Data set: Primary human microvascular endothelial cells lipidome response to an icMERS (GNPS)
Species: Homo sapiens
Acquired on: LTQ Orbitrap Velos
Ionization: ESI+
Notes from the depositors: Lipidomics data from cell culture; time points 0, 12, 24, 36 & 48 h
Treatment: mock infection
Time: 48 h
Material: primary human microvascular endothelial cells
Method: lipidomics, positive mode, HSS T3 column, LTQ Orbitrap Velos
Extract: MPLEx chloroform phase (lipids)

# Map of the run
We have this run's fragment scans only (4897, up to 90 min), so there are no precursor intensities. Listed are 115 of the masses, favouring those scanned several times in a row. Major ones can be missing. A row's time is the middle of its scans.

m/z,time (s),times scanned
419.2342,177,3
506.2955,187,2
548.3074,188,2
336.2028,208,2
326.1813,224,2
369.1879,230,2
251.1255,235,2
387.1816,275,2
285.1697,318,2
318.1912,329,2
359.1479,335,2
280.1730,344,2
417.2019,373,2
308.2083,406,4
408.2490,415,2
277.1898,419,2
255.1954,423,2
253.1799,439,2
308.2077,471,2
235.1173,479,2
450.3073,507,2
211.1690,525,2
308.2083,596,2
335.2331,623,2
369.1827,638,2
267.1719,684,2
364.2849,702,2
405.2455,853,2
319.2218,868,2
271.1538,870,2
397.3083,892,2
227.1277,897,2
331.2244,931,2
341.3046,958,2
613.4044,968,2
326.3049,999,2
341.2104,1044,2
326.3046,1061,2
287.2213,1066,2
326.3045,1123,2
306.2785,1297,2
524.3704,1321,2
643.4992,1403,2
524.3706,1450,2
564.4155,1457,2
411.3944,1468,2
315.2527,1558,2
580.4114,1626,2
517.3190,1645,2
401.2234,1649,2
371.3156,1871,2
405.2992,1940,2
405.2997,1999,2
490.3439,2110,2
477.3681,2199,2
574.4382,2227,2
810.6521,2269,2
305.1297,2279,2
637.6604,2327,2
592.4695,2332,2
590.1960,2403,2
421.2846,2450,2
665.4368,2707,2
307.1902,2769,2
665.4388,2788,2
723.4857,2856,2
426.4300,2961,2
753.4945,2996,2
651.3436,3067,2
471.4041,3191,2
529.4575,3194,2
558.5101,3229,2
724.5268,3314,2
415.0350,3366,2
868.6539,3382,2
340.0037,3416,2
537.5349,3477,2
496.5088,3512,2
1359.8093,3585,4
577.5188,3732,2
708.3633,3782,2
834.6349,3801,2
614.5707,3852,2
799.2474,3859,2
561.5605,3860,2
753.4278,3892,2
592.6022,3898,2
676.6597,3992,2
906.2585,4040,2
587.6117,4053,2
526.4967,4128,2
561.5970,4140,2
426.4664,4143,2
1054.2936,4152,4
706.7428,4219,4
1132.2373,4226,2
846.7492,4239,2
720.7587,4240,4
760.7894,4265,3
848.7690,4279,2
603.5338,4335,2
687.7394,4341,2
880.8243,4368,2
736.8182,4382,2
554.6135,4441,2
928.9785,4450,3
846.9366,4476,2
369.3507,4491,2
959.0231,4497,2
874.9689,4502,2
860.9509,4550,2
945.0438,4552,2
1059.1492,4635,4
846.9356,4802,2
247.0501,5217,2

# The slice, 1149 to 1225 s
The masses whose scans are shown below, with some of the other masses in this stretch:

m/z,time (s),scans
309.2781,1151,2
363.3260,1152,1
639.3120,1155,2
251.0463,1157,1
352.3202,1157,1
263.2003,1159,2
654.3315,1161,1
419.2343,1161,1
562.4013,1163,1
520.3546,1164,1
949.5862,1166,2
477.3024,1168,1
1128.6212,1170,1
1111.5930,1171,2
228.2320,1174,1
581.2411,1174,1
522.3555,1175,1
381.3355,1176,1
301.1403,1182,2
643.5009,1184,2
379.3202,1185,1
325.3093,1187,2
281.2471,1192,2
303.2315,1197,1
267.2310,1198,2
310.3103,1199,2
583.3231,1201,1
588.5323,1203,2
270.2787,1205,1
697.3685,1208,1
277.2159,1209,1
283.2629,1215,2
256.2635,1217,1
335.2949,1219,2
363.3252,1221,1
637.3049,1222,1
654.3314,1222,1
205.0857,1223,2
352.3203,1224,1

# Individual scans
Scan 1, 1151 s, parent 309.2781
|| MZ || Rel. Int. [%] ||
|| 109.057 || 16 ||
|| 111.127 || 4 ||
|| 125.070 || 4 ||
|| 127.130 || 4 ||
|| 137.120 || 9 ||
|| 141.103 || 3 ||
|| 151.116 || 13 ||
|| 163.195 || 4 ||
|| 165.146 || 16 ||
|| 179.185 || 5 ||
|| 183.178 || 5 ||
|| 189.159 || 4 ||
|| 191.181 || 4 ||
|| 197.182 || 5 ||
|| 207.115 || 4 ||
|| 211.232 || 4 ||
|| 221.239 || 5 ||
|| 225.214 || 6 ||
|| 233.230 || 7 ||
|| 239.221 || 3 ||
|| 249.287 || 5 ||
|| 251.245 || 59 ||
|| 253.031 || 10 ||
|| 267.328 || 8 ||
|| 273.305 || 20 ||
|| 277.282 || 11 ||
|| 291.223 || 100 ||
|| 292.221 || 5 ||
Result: Best ion formula, uncertain: C20H37O2+. Some main peaks are unassigned, so the spectrum may be mixed.

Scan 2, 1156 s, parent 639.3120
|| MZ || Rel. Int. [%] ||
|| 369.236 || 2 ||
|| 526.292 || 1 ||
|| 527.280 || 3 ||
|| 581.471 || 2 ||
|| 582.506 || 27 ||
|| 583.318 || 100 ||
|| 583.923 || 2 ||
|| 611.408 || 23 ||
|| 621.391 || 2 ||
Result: Formula candidates: C43H43O5+, score 0.13.

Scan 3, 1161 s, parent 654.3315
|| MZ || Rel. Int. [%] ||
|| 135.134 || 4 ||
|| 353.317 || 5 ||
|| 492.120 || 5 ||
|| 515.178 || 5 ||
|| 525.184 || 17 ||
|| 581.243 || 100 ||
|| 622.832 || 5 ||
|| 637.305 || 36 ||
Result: Best ion formula, uncertain: C33H54NO8P2+. (p = 0.58).
Possible structures for C33H50O8P2 [M+NH4]+ (probability): CC(C)(C)c1ccc(OP2(=O)OCC3(CO2)COP(=O)(Oc2ccc(C(C)(C)C)cc2C(C)(C)C)OC3)c(C(C)(C)C)c1: 0.33; other: 0.67
Assigned peaks: m/z 637.305 C33H51O8P2+; m/z 581.243 C29H43O8P2+

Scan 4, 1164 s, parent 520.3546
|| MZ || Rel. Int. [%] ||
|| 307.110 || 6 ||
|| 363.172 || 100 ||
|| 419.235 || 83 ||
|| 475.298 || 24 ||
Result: Tentatively bis(2,4-ditert-butylphenyl) ethyl phosphate, CCOP(=O)(Oc1ccc(C(C)(C)C)cc1C(C)(C)C)Oc1ccc(C(C)(C)C)cc1C(C)(C)C (C30H47O4P, [M+NH4]+). A better scan would help confirm this. (p = 0.58).
Possible structures for C30H47O4P [M+NH4]+ (probability): bis(2,4-ditert-butylphenyl) ethyl phosphate, CCOP(=O)(Oc1ccc(C(C)(C)C)cc1C(C)(C)C)Oc1ccc(C(C)(C)C)cc1C(C)(C)C: 0.58; other: 0.42
Assigned peaks: m/z 475.298 C28H44O4P+; m/z 419.235 C24H36O4P+; m/z 363.172 C20H28O4P+; m/z 307.110 C16H20O4P+

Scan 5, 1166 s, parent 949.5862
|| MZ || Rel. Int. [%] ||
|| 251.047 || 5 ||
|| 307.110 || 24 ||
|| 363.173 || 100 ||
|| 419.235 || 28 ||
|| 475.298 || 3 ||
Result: Best ion formula, uncertain: C56H87O8P2+. (p = 0.68).
Assigned peaks: m/z 307.110 C16H20O4P+; m/z 251.047 C12H12O4P+

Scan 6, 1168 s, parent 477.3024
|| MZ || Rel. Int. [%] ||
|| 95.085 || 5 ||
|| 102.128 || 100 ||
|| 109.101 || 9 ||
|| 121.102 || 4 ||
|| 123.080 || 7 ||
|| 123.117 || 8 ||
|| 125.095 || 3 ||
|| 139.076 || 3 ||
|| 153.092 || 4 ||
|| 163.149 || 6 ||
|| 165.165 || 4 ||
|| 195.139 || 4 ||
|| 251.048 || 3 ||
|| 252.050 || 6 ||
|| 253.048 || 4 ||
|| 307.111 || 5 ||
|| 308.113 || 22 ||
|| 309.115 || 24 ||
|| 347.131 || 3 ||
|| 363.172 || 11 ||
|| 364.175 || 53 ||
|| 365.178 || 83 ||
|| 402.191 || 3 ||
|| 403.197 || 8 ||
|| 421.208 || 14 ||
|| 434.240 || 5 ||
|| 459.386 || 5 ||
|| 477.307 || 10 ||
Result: Fragments with one fitting formula: 163.149 C12H19+, 123.117 C9H15+, 109.101 C8H13+, 102.128 C6H16N+, 95.085 C7H11+.

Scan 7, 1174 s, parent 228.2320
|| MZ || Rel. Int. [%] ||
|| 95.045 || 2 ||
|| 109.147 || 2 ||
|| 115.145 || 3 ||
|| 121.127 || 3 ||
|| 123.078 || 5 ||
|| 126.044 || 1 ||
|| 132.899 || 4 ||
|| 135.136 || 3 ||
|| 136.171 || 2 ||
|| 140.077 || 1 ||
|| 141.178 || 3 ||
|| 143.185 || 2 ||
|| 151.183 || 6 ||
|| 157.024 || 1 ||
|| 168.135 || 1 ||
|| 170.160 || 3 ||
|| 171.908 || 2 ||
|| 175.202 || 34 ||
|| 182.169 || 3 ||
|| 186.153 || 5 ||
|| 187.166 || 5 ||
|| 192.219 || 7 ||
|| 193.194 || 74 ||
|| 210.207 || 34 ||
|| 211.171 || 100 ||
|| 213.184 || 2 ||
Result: Best ion formula, uncertain: C14H30NO+. Some main peaks are unassigned, so the spectrum may be mixed.

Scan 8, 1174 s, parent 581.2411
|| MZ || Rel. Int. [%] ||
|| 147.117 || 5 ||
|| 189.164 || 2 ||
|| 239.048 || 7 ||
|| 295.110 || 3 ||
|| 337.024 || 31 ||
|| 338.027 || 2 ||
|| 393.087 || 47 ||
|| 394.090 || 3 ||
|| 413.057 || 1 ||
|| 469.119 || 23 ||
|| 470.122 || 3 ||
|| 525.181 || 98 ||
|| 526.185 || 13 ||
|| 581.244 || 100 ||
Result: Losses from the precursor: C4H8 to 525.181. Fragments with one fitting formula: 147.117 C11H15+.

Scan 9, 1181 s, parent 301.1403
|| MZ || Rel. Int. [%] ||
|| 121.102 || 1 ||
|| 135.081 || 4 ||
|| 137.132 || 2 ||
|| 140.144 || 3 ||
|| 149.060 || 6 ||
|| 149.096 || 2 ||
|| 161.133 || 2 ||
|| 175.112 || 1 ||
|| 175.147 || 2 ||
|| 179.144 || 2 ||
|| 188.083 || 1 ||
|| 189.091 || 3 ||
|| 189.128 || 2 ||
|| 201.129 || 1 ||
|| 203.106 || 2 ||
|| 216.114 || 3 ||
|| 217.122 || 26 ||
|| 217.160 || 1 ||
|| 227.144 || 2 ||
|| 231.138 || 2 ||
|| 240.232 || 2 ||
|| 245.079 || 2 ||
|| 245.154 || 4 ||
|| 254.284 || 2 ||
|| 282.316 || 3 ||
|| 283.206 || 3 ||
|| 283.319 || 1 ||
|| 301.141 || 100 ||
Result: Fragments with one fitting formula: 161.133 C12H17+, 140.144 C9H18N+, 137.132 C10H17+, 135.081 C9H11O+.

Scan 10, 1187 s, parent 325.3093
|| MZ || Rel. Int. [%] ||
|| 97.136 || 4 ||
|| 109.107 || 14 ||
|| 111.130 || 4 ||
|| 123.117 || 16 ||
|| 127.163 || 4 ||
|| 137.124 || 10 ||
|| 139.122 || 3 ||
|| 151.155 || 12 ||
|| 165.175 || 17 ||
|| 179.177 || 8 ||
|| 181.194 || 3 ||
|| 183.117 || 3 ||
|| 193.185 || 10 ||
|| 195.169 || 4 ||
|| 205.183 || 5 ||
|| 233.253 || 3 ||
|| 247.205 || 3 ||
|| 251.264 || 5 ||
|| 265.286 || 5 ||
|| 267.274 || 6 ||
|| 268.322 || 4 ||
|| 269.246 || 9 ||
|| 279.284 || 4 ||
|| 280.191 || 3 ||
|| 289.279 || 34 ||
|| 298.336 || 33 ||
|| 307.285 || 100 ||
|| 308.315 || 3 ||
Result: Ion formula C21H41O2+; adduct and structure open. A better scan would help confirm this. Some main peaks are unassigned, so the spectrum may be mixed.

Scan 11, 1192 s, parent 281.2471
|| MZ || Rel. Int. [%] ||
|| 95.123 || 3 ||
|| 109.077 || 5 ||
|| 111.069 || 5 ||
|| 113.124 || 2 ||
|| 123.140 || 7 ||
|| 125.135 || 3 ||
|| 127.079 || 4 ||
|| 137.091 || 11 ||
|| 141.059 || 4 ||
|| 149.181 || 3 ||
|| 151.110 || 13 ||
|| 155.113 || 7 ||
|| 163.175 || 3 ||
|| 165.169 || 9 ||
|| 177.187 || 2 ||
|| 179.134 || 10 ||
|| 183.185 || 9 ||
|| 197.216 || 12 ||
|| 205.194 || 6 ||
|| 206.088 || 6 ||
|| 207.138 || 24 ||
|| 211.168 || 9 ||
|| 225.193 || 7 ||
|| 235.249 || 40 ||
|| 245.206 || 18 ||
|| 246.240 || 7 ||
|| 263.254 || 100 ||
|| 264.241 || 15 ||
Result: Ion formula C18H33O2+; adduct and structure open. A better scan would help confirm this. Some main peaks are unassigned, so the spectrum may be mixed.

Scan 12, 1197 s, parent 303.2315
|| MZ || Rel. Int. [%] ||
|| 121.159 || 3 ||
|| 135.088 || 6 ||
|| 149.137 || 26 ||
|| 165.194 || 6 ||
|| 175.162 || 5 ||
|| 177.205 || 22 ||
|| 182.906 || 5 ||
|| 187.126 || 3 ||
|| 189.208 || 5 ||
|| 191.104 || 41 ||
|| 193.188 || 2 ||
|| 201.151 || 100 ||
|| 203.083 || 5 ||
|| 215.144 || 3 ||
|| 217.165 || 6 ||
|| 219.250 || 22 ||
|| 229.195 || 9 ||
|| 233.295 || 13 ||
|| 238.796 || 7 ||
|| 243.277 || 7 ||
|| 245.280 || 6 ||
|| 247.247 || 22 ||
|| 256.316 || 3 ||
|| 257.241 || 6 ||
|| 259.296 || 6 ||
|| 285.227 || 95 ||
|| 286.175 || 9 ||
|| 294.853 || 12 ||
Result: Best ion formula, uncertain: C20H31O2+. Some main peaks are unassigned, so the spectrum may be mixed.

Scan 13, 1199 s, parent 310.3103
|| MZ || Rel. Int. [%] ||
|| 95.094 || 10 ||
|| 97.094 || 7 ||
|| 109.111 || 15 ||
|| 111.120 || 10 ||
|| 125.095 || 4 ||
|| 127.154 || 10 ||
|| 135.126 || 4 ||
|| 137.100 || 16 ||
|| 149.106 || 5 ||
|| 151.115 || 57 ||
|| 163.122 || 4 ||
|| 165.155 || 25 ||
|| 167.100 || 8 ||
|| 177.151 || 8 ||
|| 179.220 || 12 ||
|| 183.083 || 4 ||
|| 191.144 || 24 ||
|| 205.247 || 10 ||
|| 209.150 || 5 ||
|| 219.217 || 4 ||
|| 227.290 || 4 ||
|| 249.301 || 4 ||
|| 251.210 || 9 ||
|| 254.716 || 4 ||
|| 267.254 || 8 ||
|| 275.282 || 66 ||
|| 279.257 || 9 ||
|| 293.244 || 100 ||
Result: Best ion formula, uncertain: C20H40NO+. A better scan would help confirm this. Some main peaks are unassigned, so the spectrum may be mixed.

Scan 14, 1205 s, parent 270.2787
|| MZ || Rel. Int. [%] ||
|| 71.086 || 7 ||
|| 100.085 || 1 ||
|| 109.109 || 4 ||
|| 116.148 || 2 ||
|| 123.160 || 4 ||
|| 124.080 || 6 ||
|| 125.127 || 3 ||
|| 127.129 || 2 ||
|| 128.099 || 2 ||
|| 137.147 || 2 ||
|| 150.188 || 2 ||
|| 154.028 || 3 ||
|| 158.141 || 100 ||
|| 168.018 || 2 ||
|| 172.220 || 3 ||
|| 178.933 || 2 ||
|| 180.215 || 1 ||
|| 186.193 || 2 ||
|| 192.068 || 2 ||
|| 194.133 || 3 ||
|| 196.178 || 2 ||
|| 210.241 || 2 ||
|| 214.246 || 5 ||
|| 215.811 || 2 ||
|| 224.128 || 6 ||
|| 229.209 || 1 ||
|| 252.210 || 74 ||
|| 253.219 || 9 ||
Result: Best ion formula, uncertain: C17H36NO+. A better scan would help confirm this. Some main peaks are unassigned, so the spectrum may be mixed.

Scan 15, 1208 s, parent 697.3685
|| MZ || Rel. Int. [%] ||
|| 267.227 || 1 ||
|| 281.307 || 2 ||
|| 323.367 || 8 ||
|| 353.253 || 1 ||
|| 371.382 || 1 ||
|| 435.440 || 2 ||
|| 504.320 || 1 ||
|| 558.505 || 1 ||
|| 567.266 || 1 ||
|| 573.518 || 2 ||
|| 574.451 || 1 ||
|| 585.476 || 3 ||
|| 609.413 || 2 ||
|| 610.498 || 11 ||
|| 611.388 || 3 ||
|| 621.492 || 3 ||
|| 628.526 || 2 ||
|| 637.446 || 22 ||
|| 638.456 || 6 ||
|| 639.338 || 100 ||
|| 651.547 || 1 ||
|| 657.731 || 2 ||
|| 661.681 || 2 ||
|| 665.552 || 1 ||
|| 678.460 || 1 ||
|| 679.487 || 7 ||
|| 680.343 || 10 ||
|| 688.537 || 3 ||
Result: Formula candidates: C38H53N2O10+, score 0.40; C39H57N2O5S2+, score 0.26. Losses from the precursor: NH3 to 680.343.

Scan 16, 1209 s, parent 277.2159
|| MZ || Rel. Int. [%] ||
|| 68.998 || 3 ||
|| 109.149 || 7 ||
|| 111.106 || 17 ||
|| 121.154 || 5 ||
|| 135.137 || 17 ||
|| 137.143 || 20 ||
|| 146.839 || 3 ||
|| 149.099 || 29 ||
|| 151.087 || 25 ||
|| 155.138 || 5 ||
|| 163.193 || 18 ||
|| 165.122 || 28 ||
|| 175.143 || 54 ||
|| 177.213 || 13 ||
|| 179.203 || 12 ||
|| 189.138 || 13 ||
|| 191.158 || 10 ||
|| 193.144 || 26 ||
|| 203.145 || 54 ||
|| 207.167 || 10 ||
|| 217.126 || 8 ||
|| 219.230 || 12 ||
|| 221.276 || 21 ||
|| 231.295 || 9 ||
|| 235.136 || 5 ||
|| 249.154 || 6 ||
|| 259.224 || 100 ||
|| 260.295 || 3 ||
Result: Ion formula C18H29O2+; adduct and structure open. A better scan would help confirm this. Some main peaks are unassigned, so the spectrum may be mixed.

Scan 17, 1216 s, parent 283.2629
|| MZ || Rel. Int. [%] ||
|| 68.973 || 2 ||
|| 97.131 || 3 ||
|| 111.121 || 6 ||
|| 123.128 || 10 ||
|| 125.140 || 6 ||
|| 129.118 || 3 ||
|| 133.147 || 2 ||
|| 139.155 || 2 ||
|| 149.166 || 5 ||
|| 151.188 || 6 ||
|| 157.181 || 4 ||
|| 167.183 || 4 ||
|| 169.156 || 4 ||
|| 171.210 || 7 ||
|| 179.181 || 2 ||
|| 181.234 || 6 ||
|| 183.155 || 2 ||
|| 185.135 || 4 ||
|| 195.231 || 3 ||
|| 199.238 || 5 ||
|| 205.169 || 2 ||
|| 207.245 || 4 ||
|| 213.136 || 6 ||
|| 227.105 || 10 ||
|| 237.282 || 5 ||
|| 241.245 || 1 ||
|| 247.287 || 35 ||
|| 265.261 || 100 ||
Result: Best ion formula, uncertain: C18H35O2+. Some main peaks are unassigned, so the spectrum may be mixed.

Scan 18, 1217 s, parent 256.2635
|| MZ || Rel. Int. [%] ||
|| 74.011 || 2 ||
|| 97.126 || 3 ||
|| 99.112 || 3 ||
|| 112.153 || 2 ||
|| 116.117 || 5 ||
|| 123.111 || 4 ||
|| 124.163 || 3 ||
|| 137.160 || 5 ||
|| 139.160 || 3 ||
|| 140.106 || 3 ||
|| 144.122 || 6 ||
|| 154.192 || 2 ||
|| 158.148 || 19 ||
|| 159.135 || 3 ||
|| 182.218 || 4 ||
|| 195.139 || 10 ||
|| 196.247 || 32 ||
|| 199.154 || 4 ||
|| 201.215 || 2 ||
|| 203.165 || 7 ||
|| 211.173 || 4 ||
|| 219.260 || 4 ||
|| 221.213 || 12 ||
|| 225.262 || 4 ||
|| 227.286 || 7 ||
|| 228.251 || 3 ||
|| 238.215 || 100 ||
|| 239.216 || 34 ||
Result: Best ion formula, uncertain: C16H34NO+. Some main peaks are unassigned, so the spectrum may be mixed.

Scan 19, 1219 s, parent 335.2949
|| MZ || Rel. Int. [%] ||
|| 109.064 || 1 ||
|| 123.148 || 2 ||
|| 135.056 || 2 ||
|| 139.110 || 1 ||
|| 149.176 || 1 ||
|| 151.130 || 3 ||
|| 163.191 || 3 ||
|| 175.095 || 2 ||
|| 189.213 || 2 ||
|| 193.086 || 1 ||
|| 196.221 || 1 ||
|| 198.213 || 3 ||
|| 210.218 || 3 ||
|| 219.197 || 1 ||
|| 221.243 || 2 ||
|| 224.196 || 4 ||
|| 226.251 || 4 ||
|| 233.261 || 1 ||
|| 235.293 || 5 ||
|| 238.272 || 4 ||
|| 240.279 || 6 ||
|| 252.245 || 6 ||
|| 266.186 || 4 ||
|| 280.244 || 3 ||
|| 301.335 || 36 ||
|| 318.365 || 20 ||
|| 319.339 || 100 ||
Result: Ion formula C22H39O2+; adduct and structure open. A better scan would help confirm this. Some main peaks are unassigned, so the spectrum may be mixed.

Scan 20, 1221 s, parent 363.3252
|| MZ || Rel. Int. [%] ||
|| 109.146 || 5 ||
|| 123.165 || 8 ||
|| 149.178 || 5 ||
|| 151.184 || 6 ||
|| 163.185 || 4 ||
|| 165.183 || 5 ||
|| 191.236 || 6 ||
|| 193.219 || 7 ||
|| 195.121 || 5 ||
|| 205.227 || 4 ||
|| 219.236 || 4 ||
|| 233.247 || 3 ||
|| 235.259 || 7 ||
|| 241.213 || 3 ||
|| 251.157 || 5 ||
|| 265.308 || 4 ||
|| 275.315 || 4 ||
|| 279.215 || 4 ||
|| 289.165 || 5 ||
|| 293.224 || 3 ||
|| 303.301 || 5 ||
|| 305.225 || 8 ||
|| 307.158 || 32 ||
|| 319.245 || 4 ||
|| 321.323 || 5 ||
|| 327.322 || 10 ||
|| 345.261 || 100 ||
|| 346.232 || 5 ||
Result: Best ion formula, uncertain: C24H43O2+. A better scan would help confirm this. Some main peaks are unassigned, so the spectrum may be mixed.

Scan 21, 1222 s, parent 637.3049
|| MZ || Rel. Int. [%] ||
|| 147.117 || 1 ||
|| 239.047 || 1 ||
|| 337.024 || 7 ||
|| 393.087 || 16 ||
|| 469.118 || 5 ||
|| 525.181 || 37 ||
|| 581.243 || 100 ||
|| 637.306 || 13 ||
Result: Formula candidates: C29H49O15+, score 0.66. Top candidate: [M+H]+ of C29H48O15. If C29H49O15+: fragment formulas: 581.243 C25H41O15+, 525.181 C21H33O15+, 469.118 C17H25O15+, 393.087 C11H21O15+. Losses from the precursor: C4H8 to 581.243.

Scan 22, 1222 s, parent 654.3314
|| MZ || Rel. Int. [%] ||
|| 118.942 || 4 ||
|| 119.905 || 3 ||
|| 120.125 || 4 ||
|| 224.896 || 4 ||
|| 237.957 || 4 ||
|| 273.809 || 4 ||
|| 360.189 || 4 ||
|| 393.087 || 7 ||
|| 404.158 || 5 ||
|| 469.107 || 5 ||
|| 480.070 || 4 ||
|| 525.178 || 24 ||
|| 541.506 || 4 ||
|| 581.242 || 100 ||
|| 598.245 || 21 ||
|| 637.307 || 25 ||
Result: Best ion formula, uncertain: C33H54NO8P2+. (p = 0.58).
Possible structures for C33H50O8P2 [M+NH4]+ (probability): CC(C)(C)c1ccc(OP2(=O)OCC3(CO2)COP(=O)(Oc2ccc(C(C)(C)C)cc2C(C)(C)C)OC3)c(C(C)(C)C)c1: 0.33; other: 0.67
Assigned peaks: m/z 637.307 C33H51O8P2+; m/z 581.242 C29H43O8P2+; m/z 525.178 C25H35O8P2+; m/z 404.158 C14H32NO8P2+; m/z 393.087 C15H23O8P2+

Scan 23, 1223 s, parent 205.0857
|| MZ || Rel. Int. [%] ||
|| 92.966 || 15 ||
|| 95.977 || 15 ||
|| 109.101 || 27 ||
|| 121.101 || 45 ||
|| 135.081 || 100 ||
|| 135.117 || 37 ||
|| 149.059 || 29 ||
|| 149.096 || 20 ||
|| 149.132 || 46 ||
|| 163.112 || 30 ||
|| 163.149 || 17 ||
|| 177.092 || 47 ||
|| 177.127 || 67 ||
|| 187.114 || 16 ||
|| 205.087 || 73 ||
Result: Best ion formula, uncertain: C12H13O3+.

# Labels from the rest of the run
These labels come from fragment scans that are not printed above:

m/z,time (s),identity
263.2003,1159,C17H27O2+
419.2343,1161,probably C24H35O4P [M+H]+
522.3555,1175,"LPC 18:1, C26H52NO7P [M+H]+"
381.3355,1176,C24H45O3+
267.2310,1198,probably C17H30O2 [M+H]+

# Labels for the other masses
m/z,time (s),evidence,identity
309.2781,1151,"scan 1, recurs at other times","tentatively C20H37O2+ (the spectrum may be mixed) (perhaps background, or a peak's tail)"
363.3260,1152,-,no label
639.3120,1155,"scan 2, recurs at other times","no label (perhaps background, or a peak's tail)"
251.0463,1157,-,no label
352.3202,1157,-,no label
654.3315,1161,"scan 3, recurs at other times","tentatively C33H54NO8P2+ (perhaps background, or a peak's tail)"
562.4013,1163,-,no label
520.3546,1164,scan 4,"tentatively bis(2,4-ditert-butylphenyl) ethyl phosphate, C30H47O4P [M+NH4]+, usually a lab contaminant"
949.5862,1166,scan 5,tentatively C56H87O8P2+
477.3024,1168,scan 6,no label
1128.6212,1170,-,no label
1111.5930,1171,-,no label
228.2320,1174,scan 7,tentatively C14H30NO+ (the spectrum may be mixed)
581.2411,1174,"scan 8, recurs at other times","no label (perhaps background, or a peak's tail)"
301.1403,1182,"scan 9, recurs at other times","no label (perhaps background, or a peak's tail)"
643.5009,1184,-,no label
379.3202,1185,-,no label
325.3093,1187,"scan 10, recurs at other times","probably C21H41O2+ (the spectrum may be mixed) (perhaps background, or a peak's tail)"
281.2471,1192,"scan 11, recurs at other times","probably C18H33O2+ (the spectrum may be mixed) (perhaps background, or a peak's tail)"
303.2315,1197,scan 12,tentatively C20H31O2+ (the spectrum may be mixed)
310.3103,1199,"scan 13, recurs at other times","tentatively C20H40NO+ (the spectrum may be mixed) (perhaps background, or a peak's tail)"
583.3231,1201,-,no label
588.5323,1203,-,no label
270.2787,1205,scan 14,tentatively C17H36NO+ (the spectrum may be mixed)
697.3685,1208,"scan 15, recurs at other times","no label (perhaps background, or a peak's tail)"
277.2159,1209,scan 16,probably C18H29O2+ (the spectrum may be mixed)
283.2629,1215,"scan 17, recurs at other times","tentatively C18H35O2+ (the spectrum may be mixed) (perhaps background, or a peak's tail)"
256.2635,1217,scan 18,tentatively C16H34NO+ (the spectrum may be mixed)
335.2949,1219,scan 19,probably C22H39O2+ (the spectrum may be mixed)
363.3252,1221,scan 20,tentatively C24H43O2+ (the spectrum may be mixed)
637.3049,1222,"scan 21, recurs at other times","no label (perhaps background, or a peak's tail)"
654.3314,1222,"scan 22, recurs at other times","tentatively C33H54NO8P2+ (perhaps background, or a peak's tail)"
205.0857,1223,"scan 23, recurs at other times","tentatively C12H13O3+ (perhaps background, or a peak's tail)"
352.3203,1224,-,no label